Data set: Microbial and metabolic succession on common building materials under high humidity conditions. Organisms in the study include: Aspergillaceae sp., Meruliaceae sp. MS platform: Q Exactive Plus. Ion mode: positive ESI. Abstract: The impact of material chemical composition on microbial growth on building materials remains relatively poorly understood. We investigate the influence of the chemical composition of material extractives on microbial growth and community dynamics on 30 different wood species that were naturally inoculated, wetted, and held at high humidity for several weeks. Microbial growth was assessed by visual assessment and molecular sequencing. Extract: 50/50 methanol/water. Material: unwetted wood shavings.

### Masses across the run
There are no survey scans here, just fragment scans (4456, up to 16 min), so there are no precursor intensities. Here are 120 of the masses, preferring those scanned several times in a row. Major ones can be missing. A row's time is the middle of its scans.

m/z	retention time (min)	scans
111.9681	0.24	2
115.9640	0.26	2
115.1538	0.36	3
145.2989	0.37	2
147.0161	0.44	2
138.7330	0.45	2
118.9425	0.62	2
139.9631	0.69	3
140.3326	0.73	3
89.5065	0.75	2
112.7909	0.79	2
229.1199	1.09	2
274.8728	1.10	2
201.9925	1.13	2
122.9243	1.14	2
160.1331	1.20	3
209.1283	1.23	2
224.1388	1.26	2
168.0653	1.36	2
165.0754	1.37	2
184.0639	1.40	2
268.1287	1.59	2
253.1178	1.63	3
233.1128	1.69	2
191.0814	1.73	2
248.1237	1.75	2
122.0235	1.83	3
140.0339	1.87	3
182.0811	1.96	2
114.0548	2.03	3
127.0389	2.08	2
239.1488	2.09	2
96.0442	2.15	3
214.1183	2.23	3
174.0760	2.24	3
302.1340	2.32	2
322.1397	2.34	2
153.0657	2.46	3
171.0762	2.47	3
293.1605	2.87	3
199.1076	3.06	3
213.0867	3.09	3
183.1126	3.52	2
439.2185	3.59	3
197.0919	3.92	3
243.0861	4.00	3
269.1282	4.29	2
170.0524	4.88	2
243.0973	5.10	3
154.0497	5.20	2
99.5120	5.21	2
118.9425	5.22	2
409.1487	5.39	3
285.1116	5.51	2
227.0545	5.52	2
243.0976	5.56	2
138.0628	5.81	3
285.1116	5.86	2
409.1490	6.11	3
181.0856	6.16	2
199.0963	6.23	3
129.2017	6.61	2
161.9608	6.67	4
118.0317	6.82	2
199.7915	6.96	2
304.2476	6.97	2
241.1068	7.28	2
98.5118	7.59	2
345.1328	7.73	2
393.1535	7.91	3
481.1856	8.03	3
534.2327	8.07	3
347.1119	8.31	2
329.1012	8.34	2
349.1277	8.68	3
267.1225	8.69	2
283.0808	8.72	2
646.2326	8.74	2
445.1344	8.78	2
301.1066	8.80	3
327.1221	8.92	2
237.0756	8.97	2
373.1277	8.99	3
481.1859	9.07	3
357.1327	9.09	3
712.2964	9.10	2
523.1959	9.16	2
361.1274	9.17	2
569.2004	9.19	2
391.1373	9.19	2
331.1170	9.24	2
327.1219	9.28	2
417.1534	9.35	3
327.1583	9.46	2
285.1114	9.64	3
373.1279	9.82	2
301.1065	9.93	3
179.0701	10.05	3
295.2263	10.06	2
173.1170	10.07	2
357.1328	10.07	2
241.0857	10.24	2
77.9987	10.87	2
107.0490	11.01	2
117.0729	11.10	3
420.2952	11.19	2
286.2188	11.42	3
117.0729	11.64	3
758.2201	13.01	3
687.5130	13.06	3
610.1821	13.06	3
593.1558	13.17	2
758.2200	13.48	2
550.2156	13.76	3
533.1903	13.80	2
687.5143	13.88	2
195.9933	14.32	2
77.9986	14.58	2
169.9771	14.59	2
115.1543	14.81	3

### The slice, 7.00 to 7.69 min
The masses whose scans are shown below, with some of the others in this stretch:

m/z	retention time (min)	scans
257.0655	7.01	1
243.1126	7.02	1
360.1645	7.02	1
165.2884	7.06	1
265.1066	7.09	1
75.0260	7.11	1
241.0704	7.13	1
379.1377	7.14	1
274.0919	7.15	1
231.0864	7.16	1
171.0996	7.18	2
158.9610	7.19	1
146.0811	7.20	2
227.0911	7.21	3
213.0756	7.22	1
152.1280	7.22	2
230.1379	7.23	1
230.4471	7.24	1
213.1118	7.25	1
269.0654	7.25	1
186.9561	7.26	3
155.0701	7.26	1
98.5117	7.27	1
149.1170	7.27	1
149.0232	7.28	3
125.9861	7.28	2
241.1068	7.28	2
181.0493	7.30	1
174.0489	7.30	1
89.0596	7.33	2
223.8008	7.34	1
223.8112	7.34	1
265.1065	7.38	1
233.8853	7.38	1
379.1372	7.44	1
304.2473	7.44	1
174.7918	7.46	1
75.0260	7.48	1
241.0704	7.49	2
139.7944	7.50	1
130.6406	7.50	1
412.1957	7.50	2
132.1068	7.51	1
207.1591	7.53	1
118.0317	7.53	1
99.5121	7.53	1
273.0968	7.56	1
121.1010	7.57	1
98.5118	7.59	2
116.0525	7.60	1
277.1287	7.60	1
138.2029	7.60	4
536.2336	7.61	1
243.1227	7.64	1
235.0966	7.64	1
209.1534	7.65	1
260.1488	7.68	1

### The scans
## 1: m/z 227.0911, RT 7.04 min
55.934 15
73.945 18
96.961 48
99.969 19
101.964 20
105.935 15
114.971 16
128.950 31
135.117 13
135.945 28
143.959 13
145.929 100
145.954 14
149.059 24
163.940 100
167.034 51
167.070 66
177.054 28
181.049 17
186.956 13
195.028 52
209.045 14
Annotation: Ion C11H15O5+, likely [M+H]+ of C11H14O5; structure open. Some main peaks are unassigned, so the spectrum may be mixed.

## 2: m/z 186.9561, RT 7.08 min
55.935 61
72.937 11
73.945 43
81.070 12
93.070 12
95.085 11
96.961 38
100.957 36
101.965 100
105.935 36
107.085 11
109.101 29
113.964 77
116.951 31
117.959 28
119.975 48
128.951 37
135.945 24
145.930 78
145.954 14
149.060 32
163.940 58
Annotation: Likely inorganic or metal-containing ion.

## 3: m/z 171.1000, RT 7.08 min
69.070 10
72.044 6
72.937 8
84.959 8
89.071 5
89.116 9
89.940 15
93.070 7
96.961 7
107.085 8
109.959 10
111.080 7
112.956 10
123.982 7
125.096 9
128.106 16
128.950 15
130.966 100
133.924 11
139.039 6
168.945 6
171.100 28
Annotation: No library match. No confident formula. Fragments with one fitting formula: 125.096 C8H13O+, 107.085 C8H11+, 93.070 C7H9+, 69.070 C5H9+.

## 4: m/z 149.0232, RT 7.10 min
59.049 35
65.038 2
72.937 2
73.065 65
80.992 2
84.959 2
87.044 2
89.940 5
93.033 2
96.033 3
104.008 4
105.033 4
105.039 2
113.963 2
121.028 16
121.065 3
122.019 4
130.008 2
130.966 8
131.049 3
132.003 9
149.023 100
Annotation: Best ion formula, uncertain: C8H5O3+. Possibly formed in the source.

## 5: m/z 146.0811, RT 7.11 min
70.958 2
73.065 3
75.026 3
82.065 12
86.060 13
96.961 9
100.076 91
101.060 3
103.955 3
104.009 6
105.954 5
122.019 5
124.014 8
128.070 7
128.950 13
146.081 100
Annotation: Ion C6H12NO3+, likely [M+H]+ of C6H11NO3; structure open.
Assigned peaks: 146.081 C6H12NO3+ (precursor); 128.070 C6H10NO2+; 100.076 C5H10NO+; 86.060 C4H8NO+; 82.065 C5H8N+
Structure candidates for C6H11NO3 [M+H]+, most likely first: CN1CC(O)CC1C(=O)O: 0.07; O=C(O)C1CCC(O)CN1: 0.06; none of these: 0.87

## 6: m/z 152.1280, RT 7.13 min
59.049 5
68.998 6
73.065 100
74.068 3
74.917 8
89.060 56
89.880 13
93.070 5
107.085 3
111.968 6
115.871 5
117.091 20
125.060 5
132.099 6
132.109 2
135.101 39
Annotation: Tentatively 2-(2-Ethoxyethoxy)ethanol, CCOCCOCCO (C6H14O3, [M+NH4]+).
Assigned peaks: 135.101 C6H15O3+; 117.091 C6H13O2+; 89.060 C4H9O2+; 73.065 C4H9O+; 59.049 C3H7O+
Structure candidates for C6H14O3 [M+NH4]+, most likely first: 2-(2-Ethoxyethoxy)ethanol, CCOCCOCCO: 0.52; none of these: 0.48

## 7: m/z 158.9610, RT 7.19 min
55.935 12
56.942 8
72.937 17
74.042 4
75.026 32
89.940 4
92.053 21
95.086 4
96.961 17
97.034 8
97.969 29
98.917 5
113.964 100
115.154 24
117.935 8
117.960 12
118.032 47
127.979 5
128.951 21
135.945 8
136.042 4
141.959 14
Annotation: Likely inorganic or metal-containing ion.

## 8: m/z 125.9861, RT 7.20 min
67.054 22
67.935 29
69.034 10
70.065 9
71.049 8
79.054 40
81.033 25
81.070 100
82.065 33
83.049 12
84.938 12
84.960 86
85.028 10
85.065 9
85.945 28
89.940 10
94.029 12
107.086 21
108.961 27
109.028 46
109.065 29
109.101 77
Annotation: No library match. No confident formula.

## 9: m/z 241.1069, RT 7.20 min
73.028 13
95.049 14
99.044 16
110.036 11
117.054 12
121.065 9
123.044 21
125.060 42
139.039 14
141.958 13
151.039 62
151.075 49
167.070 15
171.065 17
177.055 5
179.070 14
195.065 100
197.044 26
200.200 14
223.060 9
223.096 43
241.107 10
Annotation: Ion C12H17O5+, likely [M+H]+ of C12H16O5; structure open.
Assigned peaks: 241.107 C12H17O5+ (precursor); 223.096 C12H15O4+; 197.044 C9H9O5+; 195.065 C10H11O4+; 179.070 C10H11O3+; 177.055 C10H9O3+; 171.065 C8H11O4+; 167.070 C9H11O3+; 151.075 C9H11O2+; 151.039 C8H7O3+; 139.039 C7H7O3+; 125.060 C7H9O2+; 123.044 C7H7O2+; 121.065 C8H9O+; 117.054 C5H9O3+; 110.036 C6H6O2+•; 99.044 C5H7O2+; 95.049 C6H7O+; 73.028 C3H5O2+

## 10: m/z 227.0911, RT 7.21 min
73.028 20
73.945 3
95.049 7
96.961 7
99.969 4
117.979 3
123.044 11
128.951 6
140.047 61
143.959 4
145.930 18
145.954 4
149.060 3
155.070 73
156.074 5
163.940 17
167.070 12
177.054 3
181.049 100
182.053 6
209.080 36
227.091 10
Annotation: [M+H]+ of C11H14O5; a weak lead is COc1cc(C(=O)CCO)cc(OC)c1O or something close to it. Likely class: Organooxygen compounds.
Assigned peaks: 227.091 C11H15O5+ (precursor); 209.080 C11H13O4+; 181.049 C9H9O4+; 167.070 C9H11O3+; 155.070 C8H11O3+; 140.047 C7H8O3+•; 123.044 C7H7O2+; 95.049 C6H7O+; 73.028 C3H5O2+
Structure candidates for C11H14O5 [M+H]+, most likely first: COc1cc(C(=O)CCO)cc(OC)c1O: 0.46; none of these: 0.54

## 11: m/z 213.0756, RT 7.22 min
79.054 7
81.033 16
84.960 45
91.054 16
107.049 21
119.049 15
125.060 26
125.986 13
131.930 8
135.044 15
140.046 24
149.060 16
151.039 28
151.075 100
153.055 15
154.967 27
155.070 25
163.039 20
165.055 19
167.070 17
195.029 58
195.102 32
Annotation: Ion C10H13O5+, likely [M+H]+ of C10H12O5; structure open.
Assigned peaks: 167.070 C9H11O3+; 165.055 C9H9O3+; 163.039 C9H7O3+; 155.070 C8H11O3+; 153.055 C8H9O3+; 151.075 C9H11O2+; 151.039 C8H7O3+; 149.060 C9H9O2+; 140.046 C7H8O3+•; 135.044 C8H7O2+; 125.060 C7H9O2+; 119.049 C8H7O+; 107.049 C7H7O+; 91.054 C7H7+; 81.033 C5H5O+; 79.054 C6H7+

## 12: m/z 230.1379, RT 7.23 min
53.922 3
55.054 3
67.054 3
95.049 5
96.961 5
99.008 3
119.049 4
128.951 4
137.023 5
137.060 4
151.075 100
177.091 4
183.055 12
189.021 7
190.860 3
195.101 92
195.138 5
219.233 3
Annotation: Ion C11H20NO4+, likely [M+NH4]+ of C11H16O4; structure open.
Assigned peaks: 195.101 C11H15O3+; 177.091 C11H13O2+; 151.075 C9H11O2+; 137.060 C8H9O2+; 95.049 C6H7O+

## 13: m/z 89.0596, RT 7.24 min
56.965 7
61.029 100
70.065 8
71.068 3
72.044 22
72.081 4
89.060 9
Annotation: Likely Ethyl acetate, CCOC(C)=O (C4H8O2, [M+H]+).
Assigned peaks: 89.060 C4H9O2+ (precursor); 61.029 C2H5O2+
Structure candidates for C4H8O2 [M+H]+, most likely first: Ethyl acetate, CCOC(C)=O: 0.72; none of these: 0.28

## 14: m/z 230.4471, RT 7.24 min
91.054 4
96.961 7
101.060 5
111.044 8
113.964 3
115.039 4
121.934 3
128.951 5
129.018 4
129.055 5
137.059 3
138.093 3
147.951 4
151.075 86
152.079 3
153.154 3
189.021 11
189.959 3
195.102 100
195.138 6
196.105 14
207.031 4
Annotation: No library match. No confident formula.

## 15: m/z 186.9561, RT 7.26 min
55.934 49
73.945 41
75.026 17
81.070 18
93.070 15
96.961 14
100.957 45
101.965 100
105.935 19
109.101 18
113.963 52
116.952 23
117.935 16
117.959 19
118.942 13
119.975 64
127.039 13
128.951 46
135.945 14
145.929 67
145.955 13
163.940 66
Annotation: Likely inorganic or metal-containing ion.

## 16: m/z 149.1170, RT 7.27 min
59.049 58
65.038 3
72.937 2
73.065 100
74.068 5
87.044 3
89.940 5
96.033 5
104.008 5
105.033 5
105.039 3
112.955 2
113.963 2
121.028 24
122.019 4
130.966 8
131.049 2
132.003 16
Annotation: Ion C7H17O3+, likely [M+H]+ of C7H16O3; structure open. Likely class: Organooxygen compounds.
Assigned peaks: 73.065 C4H9O+; 59.049 C3H7O+

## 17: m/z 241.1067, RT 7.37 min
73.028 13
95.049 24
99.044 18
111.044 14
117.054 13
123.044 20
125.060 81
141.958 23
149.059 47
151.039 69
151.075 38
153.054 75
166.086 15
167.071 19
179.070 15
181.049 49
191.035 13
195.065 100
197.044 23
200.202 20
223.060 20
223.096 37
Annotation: Ion C12H17O5+, likely [M+H]+ of C12H16O5; structure open.
Assigned peaks: 223.096 C12H15O4+; 197.044 C9H9O5+; 195.065 C10H11O4+; 181.049 C9H9O4+; 179.070 C10H11O3+; 167.071 C9H11O3+; 153.054 C8H9O3+; 151.075 C9H11O2+; 151.039 C8H7O3+; 149.059 C9H9O2+; 125.060 C7H9O2+; 123.044 C7H7O2+; 117.054 C5H9O3+; 111.044 C6H7O2+; 99.044 C5H7O2+; 95.049 C6H7O+; 73.028 C3H5O2+

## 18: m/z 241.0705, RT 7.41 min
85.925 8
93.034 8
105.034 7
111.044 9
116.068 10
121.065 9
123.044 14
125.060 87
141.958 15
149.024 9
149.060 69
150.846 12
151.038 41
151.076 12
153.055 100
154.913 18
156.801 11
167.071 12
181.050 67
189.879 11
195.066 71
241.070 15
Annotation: Ion C11H13O6+, likely [M+H]+ of C11H12O6; structure open.
Assigned peaks: 241.070 C11H13O6+ (precursor); 195.066 C10H11O4+; 181.050 C9H9O4+; 167.071 C9H11O3+; 153.055 C8H9O3+; 151.076 C9H11O2+; 151.038 C8H7O3+; 149.060 C9H9O2+; 149.024 C8H5O3+; 125.060 C7H9O2+; 123.044 C7H7O2+; 121.065 C8H9O+; 111.044 C6H7O2+; 105.034 C7H5O+; 93.034 C6H5O+

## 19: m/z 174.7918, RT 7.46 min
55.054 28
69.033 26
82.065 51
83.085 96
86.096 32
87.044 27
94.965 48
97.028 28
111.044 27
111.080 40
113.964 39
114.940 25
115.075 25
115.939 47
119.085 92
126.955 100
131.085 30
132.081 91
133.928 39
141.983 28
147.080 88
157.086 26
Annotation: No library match. No confident formula.

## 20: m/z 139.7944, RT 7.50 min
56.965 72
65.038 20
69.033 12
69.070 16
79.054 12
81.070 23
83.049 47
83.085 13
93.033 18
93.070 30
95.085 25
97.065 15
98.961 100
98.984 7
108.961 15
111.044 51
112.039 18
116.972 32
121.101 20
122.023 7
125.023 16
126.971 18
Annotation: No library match. No confident formula.

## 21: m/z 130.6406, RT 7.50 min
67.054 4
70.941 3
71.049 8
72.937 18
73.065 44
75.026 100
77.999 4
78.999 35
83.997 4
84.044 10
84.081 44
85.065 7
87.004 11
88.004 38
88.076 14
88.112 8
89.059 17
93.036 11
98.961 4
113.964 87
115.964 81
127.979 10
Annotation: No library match. No confident formula.

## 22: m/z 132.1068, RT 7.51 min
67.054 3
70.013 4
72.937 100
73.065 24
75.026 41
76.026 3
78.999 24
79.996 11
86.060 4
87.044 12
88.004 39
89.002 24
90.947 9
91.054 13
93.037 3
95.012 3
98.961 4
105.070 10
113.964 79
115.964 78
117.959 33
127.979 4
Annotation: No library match. No confident formula.

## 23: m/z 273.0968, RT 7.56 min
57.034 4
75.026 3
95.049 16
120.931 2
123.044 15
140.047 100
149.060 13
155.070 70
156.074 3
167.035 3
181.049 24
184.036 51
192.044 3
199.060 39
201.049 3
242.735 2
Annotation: Ion C12H17O7+, likely [M+H]+ of C12H16O7; structure open. Likely class: Benzene and substituted derivatives.
Assigned peaks: 199.060 C9H11O5+; 184.036 C8H8O5+•; 181.049 C9H9O4+; 155.070 C8H11O3+; 149.060 C9H9O2+; 140.047 C7H8O3+•; 123.044 C7H7O2+; 95.049 C6H7O+; 57.034 C3H5O+
Structure candidates for C12H16O7 [M+H]+, most likely first: COc1cc(C(=O)O)cc(OC)c1OCC(O)CO (in silico): 0.13; 2,3-dihydroxypropyl 4-hydroxy-3,5-dimethoxybenzoate, COc1cc(C(=O)OCC(O)CO)cc(OC)c1O: 0.10; COc1cc(C(=O)OC(CO)CO)cc(OC)c1O: 0.10; COc1cc(C(=O)O)cc(OC)c1OC(CO)CO (in silico): 0.03; none of these: 0.64

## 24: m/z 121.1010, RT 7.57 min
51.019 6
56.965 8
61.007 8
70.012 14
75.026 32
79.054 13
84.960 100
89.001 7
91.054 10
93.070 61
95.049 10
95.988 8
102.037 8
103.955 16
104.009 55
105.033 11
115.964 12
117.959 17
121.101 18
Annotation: Best ion formula, uncertain: C9H13+. Some main peaks are unassigned, so the spectrum may be mixed.

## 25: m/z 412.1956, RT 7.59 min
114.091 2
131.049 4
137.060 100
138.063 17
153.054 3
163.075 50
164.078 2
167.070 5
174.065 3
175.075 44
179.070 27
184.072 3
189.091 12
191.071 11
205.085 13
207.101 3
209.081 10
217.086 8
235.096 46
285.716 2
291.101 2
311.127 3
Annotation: Ion C20H30NO8+, likely [M+NH4]+ of C20H26O8; structure open.
Assigned peaks: 235.096 C13H15O4+; 217.086 C13H13O3+; 209.081 C11H13O4+; 205.085 C12H13O3+; 191.071 C11H11O3+; 189.091 C12H13O2+; 179.070 C10H11O3+; 175.075 C11H11O2+; 167.070 C9H11O3+; 163.075 C10H11O2+; 137.060 C8H9O2+

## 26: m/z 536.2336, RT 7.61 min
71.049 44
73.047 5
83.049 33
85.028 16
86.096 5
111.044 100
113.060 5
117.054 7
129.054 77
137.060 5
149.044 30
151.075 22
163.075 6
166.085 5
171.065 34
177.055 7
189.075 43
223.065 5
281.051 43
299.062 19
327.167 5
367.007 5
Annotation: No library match. No confident formula. Fragments with one fitting formula: 117.054 C5H9O3+, 85.028 C4H5O2+.

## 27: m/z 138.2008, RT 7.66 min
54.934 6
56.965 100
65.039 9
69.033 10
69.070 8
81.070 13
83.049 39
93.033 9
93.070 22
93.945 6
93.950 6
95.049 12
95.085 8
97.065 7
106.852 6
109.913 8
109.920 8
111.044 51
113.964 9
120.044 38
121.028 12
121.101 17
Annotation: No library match. No confident formula.

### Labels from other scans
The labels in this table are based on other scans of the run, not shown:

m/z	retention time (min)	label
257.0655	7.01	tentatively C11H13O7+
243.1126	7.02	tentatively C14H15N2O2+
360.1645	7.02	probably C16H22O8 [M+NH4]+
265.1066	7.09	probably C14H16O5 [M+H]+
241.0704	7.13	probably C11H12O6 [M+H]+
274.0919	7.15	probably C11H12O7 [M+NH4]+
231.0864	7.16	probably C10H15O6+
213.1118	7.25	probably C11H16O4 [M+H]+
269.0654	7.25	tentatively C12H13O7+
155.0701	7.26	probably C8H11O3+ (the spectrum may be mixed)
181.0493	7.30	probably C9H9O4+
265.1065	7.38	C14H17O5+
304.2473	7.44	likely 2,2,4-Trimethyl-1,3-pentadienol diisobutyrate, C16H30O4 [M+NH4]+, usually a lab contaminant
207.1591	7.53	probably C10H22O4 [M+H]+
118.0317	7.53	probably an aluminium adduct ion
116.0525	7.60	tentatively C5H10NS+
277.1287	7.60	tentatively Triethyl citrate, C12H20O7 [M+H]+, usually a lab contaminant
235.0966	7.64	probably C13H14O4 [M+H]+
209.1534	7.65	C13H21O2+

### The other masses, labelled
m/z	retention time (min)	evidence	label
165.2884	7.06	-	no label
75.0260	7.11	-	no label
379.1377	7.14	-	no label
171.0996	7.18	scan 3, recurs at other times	no label (perhaps background, or a peak's tail)
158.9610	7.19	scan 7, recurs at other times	probably an inorganic or metal-containing ion (perhaps background, or a peak's tail)
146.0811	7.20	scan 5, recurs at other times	probably C6H11NO3 [M+H]+ (perhaps background, or a peak's tail)
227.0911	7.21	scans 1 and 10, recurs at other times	tentatively COc1cc(C(=O)CCO)cc(OC)c1O or an isomer, C11H14O5 [M+H]+ (perhaps background, or a peak's tail)
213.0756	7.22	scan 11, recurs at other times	probably C10H12O5 [M+H]+ (perhaps background, or a peak's tail)
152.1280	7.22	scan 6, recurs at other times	tentatively 2-(2-Ethoxyethoxy)ethanol, C6H14O3 [M+NH4]+, usually a lab contaminant (perhaps background, or a peak's tail)
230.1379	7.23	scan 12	probably C11H16O4 [M+NH4]+
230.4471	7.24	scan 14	no label
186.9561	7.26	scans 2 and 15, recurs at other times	probably an inorganic or metal-containing ion (perhaps background, or a peak's tail)
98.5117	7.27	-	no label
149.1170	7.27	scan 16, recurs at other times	probably C7H16O3 [M+H]+ (perhaps background, or a peak's tail)
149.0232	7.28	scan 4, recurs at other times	tentatively C8H5O3+ (perhaps background, or a peak's tail)
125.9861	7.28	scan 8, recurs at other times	no label (perhaps background, or a peak's tail)
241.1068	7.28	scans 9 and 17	probably C12H16O5 [M+H]+
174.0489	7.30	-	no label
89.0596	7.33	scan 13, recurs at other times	likely Ethyl acetate, C4H8O2 [M+H]+, usually a lab contaminant (perhaps background, or a peak's tail)
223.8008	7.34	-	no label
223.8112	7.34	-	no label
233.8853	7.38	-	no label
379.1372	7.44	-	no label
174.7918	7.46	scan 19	no label
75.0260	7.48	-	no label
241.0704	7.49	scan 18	probably C11H12O6 [M+H]+
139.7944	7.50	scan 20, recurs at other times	no label (perhaps background, or a peak's tail)
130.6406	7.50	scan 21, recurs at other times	no label (perhaps background, or a peak's tail)
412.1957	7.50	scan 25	probably C20H26O8 [M+NH4]+
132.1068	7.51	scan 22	no label
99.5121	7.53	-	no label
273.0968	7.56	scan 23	probably C12H16O7 [M+H]+
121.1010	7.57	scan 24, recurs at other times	tentatively C9H13+ (the spectrum may be mixed) (perhaps background, or a peak's tail)
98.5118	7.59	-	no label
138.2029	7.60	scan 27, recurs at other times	no label (perhaps background, or a peak's tail)
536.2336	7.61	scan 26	no label
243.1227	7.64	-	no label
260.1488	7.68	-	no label